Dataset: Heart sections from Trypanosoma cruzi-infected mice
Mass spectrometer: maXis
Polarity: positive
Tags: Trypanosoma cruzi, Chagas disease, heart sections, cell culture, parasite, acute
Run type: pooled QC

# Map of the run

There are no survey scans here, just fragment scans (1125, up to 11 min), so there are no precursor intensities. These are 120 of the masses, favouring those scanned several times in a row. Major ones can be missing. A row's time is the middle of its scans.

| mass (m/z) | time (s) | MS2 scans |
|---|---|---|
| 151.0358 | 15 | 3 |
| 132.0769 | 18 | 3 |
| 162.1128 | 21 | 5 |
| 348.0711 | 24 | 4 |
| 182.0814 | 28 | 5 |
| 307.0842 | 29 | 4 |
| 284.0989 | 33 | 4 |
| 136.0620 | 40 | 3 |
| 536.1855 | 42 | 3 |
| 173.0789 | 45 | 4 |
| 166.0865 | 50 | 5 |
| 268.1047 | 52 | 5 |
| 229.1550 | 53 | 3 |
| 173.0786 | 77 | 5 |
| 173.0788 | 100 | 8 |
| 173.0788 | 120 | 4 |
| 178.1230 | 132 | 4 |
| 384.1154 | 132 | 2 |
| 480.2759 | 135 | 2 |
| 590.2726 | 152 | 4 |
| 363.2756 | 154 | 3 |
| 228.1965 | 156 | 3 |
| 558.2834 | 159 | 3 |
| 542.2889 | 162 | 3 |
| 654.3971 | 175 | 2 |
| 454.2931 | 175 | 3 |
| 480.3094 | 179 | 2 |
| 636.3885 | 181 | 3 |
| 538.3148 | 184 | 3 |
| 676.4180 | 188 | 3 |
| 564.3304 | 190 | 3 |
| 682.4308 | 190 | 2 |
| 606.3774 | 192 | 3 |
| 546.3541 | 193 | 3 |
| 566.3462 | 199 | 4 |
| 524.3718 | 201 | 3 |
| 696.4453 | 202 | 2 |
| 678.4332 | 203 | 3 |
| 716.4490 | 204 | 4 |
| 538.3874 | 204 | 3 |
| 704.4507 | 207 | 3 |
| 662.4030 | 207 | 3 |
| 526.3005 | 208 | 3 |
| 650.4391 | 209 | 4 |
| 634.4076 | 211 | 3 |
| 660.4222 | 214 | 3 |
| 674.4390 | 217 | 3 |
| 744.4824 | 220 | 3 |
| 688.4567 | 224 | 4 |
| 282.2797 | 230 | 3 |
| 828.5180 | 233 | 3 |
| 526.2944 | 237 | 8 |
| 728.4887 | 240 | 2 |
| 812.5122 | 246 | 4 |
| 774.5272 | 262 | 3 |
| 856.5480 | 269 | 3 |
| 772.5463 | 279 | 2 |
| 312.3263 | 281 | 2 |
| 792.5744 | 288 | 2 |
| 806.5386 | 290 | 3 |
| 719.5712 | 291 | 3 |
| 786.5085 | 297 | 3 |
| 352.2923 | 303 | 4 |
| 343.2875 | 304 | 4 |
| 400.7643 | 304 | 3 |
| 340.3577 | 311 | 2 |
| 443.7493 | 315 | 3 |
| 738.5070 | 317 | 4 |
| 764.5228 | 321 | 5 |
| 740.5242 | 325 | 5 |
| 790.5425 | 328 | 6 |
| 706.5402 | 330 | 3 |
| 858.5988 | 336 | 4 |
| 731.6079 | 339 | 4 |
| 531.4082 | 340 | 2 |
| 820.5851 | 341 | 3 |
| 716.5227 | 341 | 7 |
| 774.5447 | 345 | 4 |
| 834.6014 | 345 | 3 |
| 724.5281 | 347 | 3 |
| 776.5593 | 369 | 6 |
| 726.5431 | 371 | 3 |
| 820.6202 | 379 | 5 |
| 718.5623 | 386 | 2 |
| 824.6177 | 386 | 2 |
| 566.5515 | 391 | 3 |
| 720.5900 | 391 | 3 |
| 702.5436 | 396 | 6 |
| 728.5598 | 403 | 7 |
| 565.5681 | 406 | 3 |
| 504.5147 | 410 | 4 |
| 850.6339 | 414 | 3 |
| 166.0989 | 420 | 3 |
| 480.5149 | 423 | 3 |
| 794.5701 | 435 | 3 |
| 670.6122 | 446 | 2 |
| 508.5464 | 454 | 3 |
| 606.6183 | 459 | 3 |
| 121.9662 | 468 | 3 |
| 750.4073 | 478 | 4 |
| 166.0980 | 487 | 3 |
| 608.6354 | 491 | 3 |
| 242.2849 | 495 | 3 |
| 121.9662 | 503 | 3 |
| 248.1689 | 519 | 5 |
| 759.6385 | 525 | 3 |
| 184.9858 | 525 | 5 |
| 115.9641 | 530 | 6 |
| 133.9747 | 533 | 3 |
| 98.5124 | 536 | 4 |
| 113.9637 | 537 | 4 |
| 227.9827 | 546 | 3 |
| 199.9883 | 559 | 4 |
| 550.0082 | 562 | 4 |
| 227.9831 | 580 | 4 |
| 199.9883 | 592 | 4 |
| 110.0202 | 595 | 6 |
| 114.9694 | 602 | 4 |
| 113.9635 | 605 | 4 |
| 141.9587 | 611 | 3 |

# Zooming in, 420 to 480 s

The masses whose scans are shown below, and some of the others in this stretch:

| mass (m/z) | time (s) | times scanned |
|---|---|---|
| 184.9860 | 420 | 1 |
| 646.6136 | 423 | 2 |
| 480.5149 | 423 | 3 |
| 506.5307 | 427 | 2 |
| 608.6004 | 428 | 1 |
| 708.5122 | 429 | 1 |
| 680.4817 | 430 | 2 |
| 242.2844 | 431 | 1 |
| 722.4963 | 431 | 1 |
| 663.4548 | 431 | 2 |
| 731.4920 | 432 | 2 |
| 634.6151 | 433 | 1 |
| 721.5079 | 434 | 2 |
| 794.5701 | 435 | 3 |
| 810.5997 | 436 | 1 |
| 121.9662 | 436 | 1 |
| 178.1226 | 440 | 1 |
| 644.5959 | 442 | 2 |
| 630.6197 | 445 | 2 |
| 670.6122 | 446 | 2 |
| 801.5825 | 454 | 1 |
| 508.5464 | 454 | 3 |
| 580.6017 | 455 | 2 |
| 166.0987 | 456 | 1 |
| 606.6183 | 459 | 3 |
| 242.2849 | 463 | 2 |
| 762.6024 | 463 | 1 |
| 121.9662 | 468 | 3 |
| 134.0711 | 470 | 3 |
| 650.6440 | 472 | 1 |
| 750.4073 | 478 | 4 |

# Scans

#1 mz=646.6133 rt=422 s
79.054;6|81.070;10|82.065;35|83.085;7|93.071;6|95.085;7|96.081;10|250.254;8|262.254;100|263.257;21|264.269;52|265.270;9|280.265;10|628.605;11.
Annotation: ceramide; Cer 42:3;O2; C42H79NO3; [M+H]+.
Peak formulas, by exact mass: 79.054 C6H7+ | 81.070 C6H9+ | 82.065 C5H8N+ | 83.085 C6H11+ | 93.071 C7H9+ | 95.085 C7H11+ | 96.081 C6H10N+ | 250.254 C17H32N+ | 262.254 C18H32N+ | 264.269 C18H34N+ | 628.605 C42H78NO2+ loss of H2O

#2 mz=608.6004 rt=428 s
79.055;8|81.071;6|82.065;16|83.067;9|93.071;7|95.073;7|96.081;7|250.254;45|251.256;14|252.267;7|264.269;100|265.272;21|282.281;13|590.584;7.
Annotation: Lipid: Cer 39:1;O2 (C39H77NO3, [M+H]+). Only the total of carbons and double bonds is known.
Peak formulas, by exact mass: 79.055 C6H7+ | 81.071 C6H9+ | 82.065 C5H8N+ | 96.081 C6H10N+ | 250.254 C17H32N+ | 264.269 C18H34N+

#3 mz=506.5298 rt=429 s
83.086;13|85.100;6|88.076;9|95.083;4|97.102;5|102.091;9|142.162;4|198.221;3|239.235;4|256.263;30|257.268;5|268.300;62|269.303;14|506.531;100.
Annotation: Ion formula C34H68NO+; adduct and structure open. Confidence 1.00.
Peak formulas, by exact mass: 83.086 C6H11+ | 85.100 C6H13+ | 88.076 C4H10NO+ | 97.102 C7H13+ | 102.091 C5H12NO+ | 268.300 C18H38N+ | 506.531 C34H68NO+ precursor

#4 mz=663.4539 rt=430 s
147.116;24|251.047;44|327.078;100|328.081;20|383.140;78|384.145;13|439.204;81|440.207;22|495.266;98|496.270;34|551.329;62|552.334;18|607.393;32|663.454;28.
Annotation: Formula C42H63O4P, ion [M+H]+. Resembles Tris(2,4-di-tert-butylphenyl)phosphate (CC(C)(C)c1ccc(OP(=O)(Oc2ccc(C(C)(C)C)cc2C(C)(C)C)Oc2ccc(C(C)(C)C)cc2C(C)(C)C)c(C(C)(C)C)c1) but not peak for peak; possibly an isomer.
Peak formulas, by exact mass: 327.078 C18H16O4P+ | 383.140 C22H24O4P+ | 439.204 C26H32O4P+ | 495.266 C30H40O4P+ | 551.329 C34H48O4P+ | 607.393 C38H56O4P+ loss of C4H8 | 663.454 C42H64O4P+ precursor

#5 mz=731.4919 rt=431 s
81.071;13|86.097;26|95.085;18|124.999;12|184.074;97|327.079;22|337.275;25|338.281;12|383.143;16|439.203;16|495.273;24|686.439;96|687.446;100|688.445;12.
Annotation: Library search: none. No confident formula. Low-mass fragments fit 95.085 C7H11+, 86.097 C5H12N+, 81.071 C6H9+.

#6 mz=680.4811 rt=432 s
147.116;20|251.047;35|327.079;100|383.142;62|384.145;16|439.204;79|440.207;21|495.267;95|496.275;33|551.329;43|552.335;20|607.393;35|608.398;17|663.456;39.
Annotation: Appears at about the same time as scan 4, and together they fit one molecule, C42H63O4P, as [M+H]+ there and [M+NH4]+ here. Likely Tris(2,4-di-tert-butylphenyl)phosphate, CC(C)(C)c1ccc(OP(=O)(Oc2ccc(C(C)(C)C)cc2C(C)(C)C)Oc2ccc(C(C)(C)C)cc2C(C)(C)C)c(C(C)(C)C)c1 (C42H63O4P, [M+NH4]+). Confidence 0.71.
Candidates for C42H63O4P [M+NH4]+, with the chance of each: Tris(2,4-di-tert-butylphenyl)phosphate, CC(C)(C)c1ccc(OP(=O)(Oc2ccc(C(C)(C)C)cc2C(C)(C)C)Oc2ccc(C(C)(C)C)cc2C(C)(C)C)c(C(C)(C)C)c1 71% | something else 29%
Peak formulas, by exact mass: 147.116 C11H15+ | 251.047 C12H12O4P+ | 327.079 C18H16O4P+ | 383.142 C22H24O4P+ | 439.204 C26H32O4P+ | 495.267 C30H40O4P+ | 496.275 C30H41O4P+• | 551.329 C34H48O4P+ | 552.335 C34H49O4P+• | 607.393 C38H56O4P+ loss of C4H11N | 663.456 C42H64O4P+ loss of NH3

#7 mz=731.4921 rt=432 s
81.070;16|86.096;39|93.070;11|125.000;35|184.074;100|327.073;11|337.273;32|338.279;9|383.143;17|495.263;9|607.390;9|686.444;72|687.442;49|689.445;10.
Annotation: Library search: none. No confident formula. Low-mass fragments fit 93.070 C7H9+, 81.070 C6H9+.

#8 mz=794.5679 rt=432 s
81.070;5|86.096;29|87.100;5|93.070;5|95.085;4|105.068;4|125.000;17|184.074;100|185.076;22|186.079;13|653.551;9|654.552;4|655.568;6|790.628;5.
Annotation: Ion formula C45H81NO8P+; adduct and structure open. Confidence 0.99.
Peak formulas, by exact mass: 81.070 C6H9+ | 86.096 C5H12N+ | 93.070 C7H9+ | 95.085 C7H11+ | 653.551 C43H73O4+ | 655.568 C43H75O4+

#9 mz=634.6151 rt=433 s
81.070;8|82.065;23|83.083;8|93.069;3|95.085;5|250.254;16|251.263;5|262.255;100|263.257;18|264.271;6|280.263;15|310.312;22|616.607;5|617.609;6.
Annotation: Ion formula C41H80NO3+; adduct and structure open. A better scan would help confirm this.

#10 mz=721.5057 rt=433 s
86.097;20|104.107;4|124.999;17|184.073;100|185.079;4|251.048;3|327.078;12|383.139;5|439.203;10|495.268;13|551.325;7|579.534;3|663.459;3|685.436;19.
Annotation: Ion formula probably C44H70N2O4P+. Another ion of the same compound would help confirm this. Confidence 0.75.
Peak formulas, by exact mass: 86.097 C5H12N+ | 104.107 C5H14NO+ | 439.203 C26H32O4P+ | 495.268 C30H40O4P+

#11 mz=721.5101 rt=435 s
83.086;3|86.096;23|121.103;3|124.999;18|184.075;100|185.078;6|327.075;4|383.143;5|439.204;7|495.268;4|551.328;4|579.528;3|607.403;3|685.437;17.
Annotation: Ion formula probably C44H70N2O4P+. Another ion of the same compound would help confirm this.

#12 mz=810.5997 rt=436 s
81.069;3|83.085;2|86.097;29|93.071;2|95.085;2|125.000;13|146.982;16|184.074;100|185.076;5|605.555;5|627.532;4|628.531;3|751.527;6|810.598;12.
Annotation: Ion C46H85NO8P+, likely [M+H]+ of C46H84NO8P; structure open. Confidence 0.92. Likely class: Glycerophospholipids.
Peak formulas, by exact mass: 86.097 C5H12N+ | 751.527 C43H76O8P+ loss of C3H9N

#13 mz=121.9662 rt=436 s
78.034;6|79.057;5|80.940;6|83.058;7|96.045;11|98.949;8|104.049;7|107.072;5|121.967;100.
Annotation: Likely inorganic or metal-containing ion. A better scan would help confirm this. Confidence 0.78.

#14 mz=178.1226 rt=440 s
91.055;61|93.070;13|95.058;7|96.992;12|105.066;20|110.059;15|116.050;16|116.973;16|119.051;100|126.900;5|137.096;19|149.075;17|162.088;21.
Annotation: Ion C11H16NO+, likely [M+H]+ of C11H15NO; structure open.

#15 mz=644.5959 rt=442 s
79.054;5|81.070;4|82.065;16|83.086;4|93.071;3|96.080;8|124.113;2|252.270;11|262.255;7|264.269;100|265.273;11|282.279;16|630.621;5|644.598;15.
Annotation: [M+Na]+ of Cer 40:1;O2, C40H79NO3. Another ion of the same compound would help confirm this. Confidence 0.90.
Peak formulas, by exact mass: 79.054 C6H7+ | 82.065 C5H8N+ | 96.080 C6H10N+ | 264.269 C18H34N+ | 282.279 C18H36NO+ | 644.598 C40H79NNaO3+ precursor

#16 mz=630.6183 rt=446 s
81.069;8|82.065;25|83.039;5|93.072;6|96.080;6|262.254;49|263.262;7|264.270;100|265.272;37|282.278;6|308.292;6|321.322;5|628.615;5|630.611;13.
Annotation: Cer 42:2;O2, C42H81NO3, [M+H-H2O]+; ceramide by its class-specific fragments.
Peak formulas, by exact mass: 82.065 C5H8N+ | 96.080 C6H10N+ | 262.254 C18H32N+ | 264.270 C18H34N+ | 282.278 C18H36NO+

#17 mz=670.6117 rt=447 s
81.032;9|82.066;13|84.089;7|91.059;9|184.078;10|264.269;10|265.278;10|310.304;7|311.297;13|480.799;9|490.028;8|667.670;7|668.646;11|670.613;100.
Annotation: Ion formula C42H81NNaO3+; adduct and structure open. Another ion of the same compound would help confirm this.

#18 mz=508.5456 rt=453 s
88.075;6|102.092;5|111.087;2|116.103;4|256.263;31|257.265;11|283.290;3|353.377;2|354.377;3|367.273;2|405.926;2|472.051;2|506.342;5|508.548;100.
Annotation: Ion C34H70NO+, likely [M+H]+ of C34H69NO; structure open. Confidence 0.80.
Candidates for C34H69NO [M+H]+, with the chance of each: N-octadecylhexadecanamide, CCCCCCCCCCCCCCCCCCNC(=O)CCCCCCCCCCCCCCC 42% | something else 58%
Peak formulas, by exact mass: 88.075 C4H10NO+ | 102.092 C5H12NO+ | 256.263 C16H34NO+ | 508.548 C34H70NO+ precursor

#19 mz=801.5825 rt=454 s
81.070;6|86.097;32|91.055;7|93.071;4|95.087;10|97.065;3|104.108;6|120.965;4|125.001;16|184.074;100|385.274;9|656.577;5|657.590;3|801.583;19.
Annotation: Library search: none. No confident formula. Low-mass fragments fit 86.097 C5H12N+, 81.070 C6H9+.

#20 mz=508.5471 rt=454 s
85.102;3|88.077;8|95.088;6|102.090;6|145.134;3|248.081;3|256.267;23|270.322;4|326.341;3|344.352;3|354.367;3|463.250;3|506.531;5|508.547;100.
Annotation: Ion formula probably C34H70NO+. A better scan would help confirm this.

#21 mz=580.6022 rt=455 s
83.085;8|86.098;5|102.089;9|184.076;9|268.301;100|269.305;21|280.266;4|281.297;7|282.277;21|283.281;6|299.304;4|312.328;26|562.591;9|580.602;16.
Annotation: Ion C38H78NO2+, likely [M+H]+ of C38H77NO2; structure open. A better scan would help confirm this. Confidence 0.86.
Peak formulas, by exact mass: 83.085 C6H11+ | 268.301 C18H38N+ | 562.591 C38H76NO+ loss of H2O | 580.602 C38H78NO2+ precursor

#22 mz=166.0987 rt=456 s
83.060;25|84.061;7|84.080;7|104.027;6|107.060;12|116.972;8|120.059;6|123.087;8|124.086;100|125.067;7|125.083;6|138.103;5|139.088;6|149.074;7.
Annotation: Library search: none. No confident formula. Low-mass fragments fit 138.103 C7H12N3+, 107.060 C6H7N2+.

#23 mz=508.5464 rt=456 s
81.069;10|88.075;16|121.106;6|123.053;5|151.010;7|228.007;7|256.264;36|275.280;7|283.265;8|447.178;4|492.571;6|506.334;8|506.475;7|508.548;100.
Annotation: [M+H]+ of C34H69NO; a weak lead is N-octadecylhexadecanamide, CCCCCCCCCCCCCCCCCCNC(=O)CCCCCCCCCCCCCCC or something close to it.

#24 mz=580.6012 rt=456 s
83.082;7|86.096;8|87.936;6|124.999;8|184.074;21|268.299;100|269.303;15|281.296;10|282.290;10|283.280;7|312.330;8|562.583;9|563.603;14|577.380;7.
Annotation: Ion formula C38H78NO2+; adduct and structure open. A better scan would help confirm this.

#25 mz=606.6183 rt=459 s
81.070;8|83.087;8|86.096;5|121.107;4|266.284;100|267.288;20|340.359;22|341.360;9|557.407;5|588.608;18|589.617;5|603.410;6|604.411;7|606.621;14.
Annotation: Ion C40H80NO2+, likely [M+H]+ of C40H79NO2; structure open. Confidence 0.83.
Peak formulas, by exact mass: 81.070 C6H9+ | 86.096 C5H12N+ | 266.284 C18H36N+ | 588.608 C40H78NO+ loss of H2O | 606.621 C40H80NO2+ precursor

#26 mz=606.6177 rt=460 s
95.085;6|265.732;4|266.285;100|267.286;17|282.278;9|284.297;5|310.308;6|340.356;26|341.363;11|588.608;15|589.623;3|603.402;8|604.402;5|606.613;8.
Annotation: Ion formula probably C40H80NO2+. A better scan would help confirm this. Confidence 0.86.
Peak formulas, by exact mass: 95.085 C7H11+ | 266.285 C18H36N+ | 588.608 C40H78NO+ loss of H2O | 606.613 C40H80NO2+ precursor

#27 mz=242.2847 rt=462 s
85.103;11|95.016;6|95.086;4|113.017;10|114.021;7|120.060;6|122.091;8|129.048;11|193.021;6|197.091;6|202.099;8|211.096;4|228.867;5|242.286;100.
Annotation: Ion formula probably C16H36N+. A better scan would help confirm this.

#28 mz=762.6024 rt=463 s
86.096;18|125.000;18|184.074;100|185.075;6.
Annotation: Fragments are those of a phosphatidylcholine. Mass fits PC 34:0, C42H84NO8P, as [M+H]+. Sum composition; the individual chains are not resolved.
Peak formulas, by exact mass: 86.096 C5H12N+

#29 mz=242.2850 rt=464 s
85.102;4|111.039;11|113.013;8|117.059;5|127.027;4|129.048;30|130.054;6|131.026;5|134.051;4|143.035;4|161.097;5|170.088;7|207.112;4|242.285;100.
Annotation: Ion formula C16H36N+; adduct and structure open. A better scan would help confirm this.

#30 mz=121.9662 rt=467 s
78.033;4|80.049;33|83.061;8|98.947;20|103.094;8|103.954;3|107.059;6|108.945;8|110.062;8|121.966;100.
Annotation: Likely inorganic or metal-containing ion. A better scan would help confirm this. Confidence 0.78.

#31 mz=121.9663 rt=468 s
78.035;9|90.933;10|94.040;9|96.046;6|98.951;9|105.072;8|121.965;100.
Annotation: Likely inorganic or metal-containing ion. A better scan would help confirm this. Confidence 0.73.

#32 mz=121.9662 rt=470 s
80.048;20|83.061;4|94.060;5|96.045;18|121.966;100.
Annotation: Likely inorganic or metal-containing ion. A better scan would help confirm this. Confidence 0.75.

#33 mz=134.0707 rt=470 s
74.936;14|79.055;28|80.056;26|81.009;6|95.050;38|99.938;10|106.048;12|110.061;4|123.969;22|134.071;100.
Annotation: Ion formula C7H8N3+; adduct and structure open. A better scan would help confirm this.

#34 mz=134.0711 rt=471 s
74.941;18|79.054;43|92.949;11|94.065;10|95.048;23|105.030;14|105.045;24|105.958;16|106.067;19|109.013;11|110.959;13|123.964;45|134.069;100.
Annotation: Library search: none. No confident formula. Low-mass fragments fit 105.045 C6H5N2+, 79.054 C6H7+.

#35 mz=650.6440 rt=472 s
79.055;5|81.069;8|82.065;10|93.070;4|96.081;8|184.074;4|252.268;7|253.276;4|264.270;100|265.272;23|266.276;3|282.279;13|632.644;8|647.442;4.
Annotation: Cer 18:1;O2/24:0, C42H83NO3, [M+H]+; ceramide by its class-specific fragments.
Peak formulas, by exact mass: 79.055 C6H7+ | 81.069 C6H9+ | 82.065 C5H8N+ | 93.070 C7H9+ | 96.081 C6H10N+ | 252.268 C17H34N+ | 264.270 C18H34N+ | 282.279 C18H36NO+

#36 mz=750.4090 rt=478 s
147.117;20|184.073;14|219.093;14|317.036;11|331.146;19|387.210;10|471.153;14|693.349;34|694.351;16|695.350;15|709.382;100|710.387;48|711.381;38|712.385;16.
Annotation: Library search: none. No confident formula. Low-mass fragments fit 147.117 C11H15+.

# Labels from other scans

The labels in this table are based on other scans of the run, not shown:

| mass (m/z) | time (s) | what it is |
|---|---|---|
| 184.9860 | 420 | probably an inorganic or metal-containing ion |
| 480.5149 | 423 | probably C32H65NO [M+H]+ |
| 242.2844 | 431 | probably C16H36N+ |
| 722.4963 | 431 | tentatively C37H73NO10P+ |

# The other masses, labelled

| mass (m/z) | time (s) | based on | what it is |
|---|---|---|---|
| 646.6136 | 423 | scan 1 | Cer 42:3;O2, C42H79NO3 [M+H]+ |
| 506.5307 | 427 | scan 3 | C34H68NO+ |
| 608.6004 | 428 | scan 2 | Cer 39:1;O2, C39H77NO3 [M+H]+ |
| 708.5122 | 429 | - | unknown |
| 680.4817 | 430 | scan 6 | likely Tris(2,4-di-tert-butylphenyl)phosphate, C42H63O4P [M+NH4]+, usually a lab contaminant |
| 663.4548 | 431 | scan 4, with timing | probably [M+H]+ of the molecule that gives 680.4817 (likely Tris(2,4-di-tert-butylphenyl)phosphate), usually a lab contaminant |
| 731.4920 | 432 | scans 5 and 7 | unknown |
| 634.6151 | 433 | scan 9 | probably C41H80NO3+ |
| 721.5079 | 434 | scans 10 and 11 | tentatively C44H70N2O4P+ |
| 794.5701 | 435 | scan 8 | C45H81NO8P+ |
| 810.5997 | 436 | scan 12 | probably C46H84NO8P [M+H]+ |
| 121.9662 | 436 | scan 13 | probably an inorganic or metal-containing ion |
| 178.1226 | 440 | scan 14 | probably C11H15NO [M+H]+ |
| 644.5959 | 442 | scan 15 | likely Cer 40:1;O2, C40H79NO3 [M+Na]+ |
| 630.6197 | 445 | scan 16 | Cer 42:2;O2, C42H81NO3 [M+H-H2O]+ |
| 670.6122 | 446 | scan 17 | probably C42H81NNaO3+ |
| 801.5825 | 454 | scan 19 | unknown |
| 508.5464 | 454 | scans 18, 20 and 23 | tentatively N-octadecylhexadecanamide or an isomer, C34H69NO [M+H]+ |
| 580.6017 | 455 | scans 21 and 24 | probably C38H77NO2 [M+H]+ |
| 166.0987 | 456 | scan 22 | unknown |
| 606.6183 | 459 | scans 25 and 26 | probably C40H79NO2 [M+H]+ |
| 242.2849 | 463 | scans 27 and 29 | tentatively C16H36N+ |
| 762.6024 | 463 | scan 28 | PC 34:0, C42H84NO8P [M+H]+ |
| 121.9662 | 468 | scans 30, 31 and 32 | probably an inorganic or metal-containing ion |
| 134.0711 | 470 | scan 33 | probably C7H8N3+ |
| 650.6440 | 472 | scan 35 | Cer 18:1;O2/24:0, C42H83NO3 [M+H]+ |
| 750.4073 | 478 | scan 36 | unknown |

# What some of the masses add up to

- At 430 s, 2 masses probably come from one molecule, likely Tris(2,4-di-tert-butylphenyl)phosphate (C42H63O4P), usually a lab contaminant: 680.4817 [M+NH4]+ and 663.4548 [M+H]+.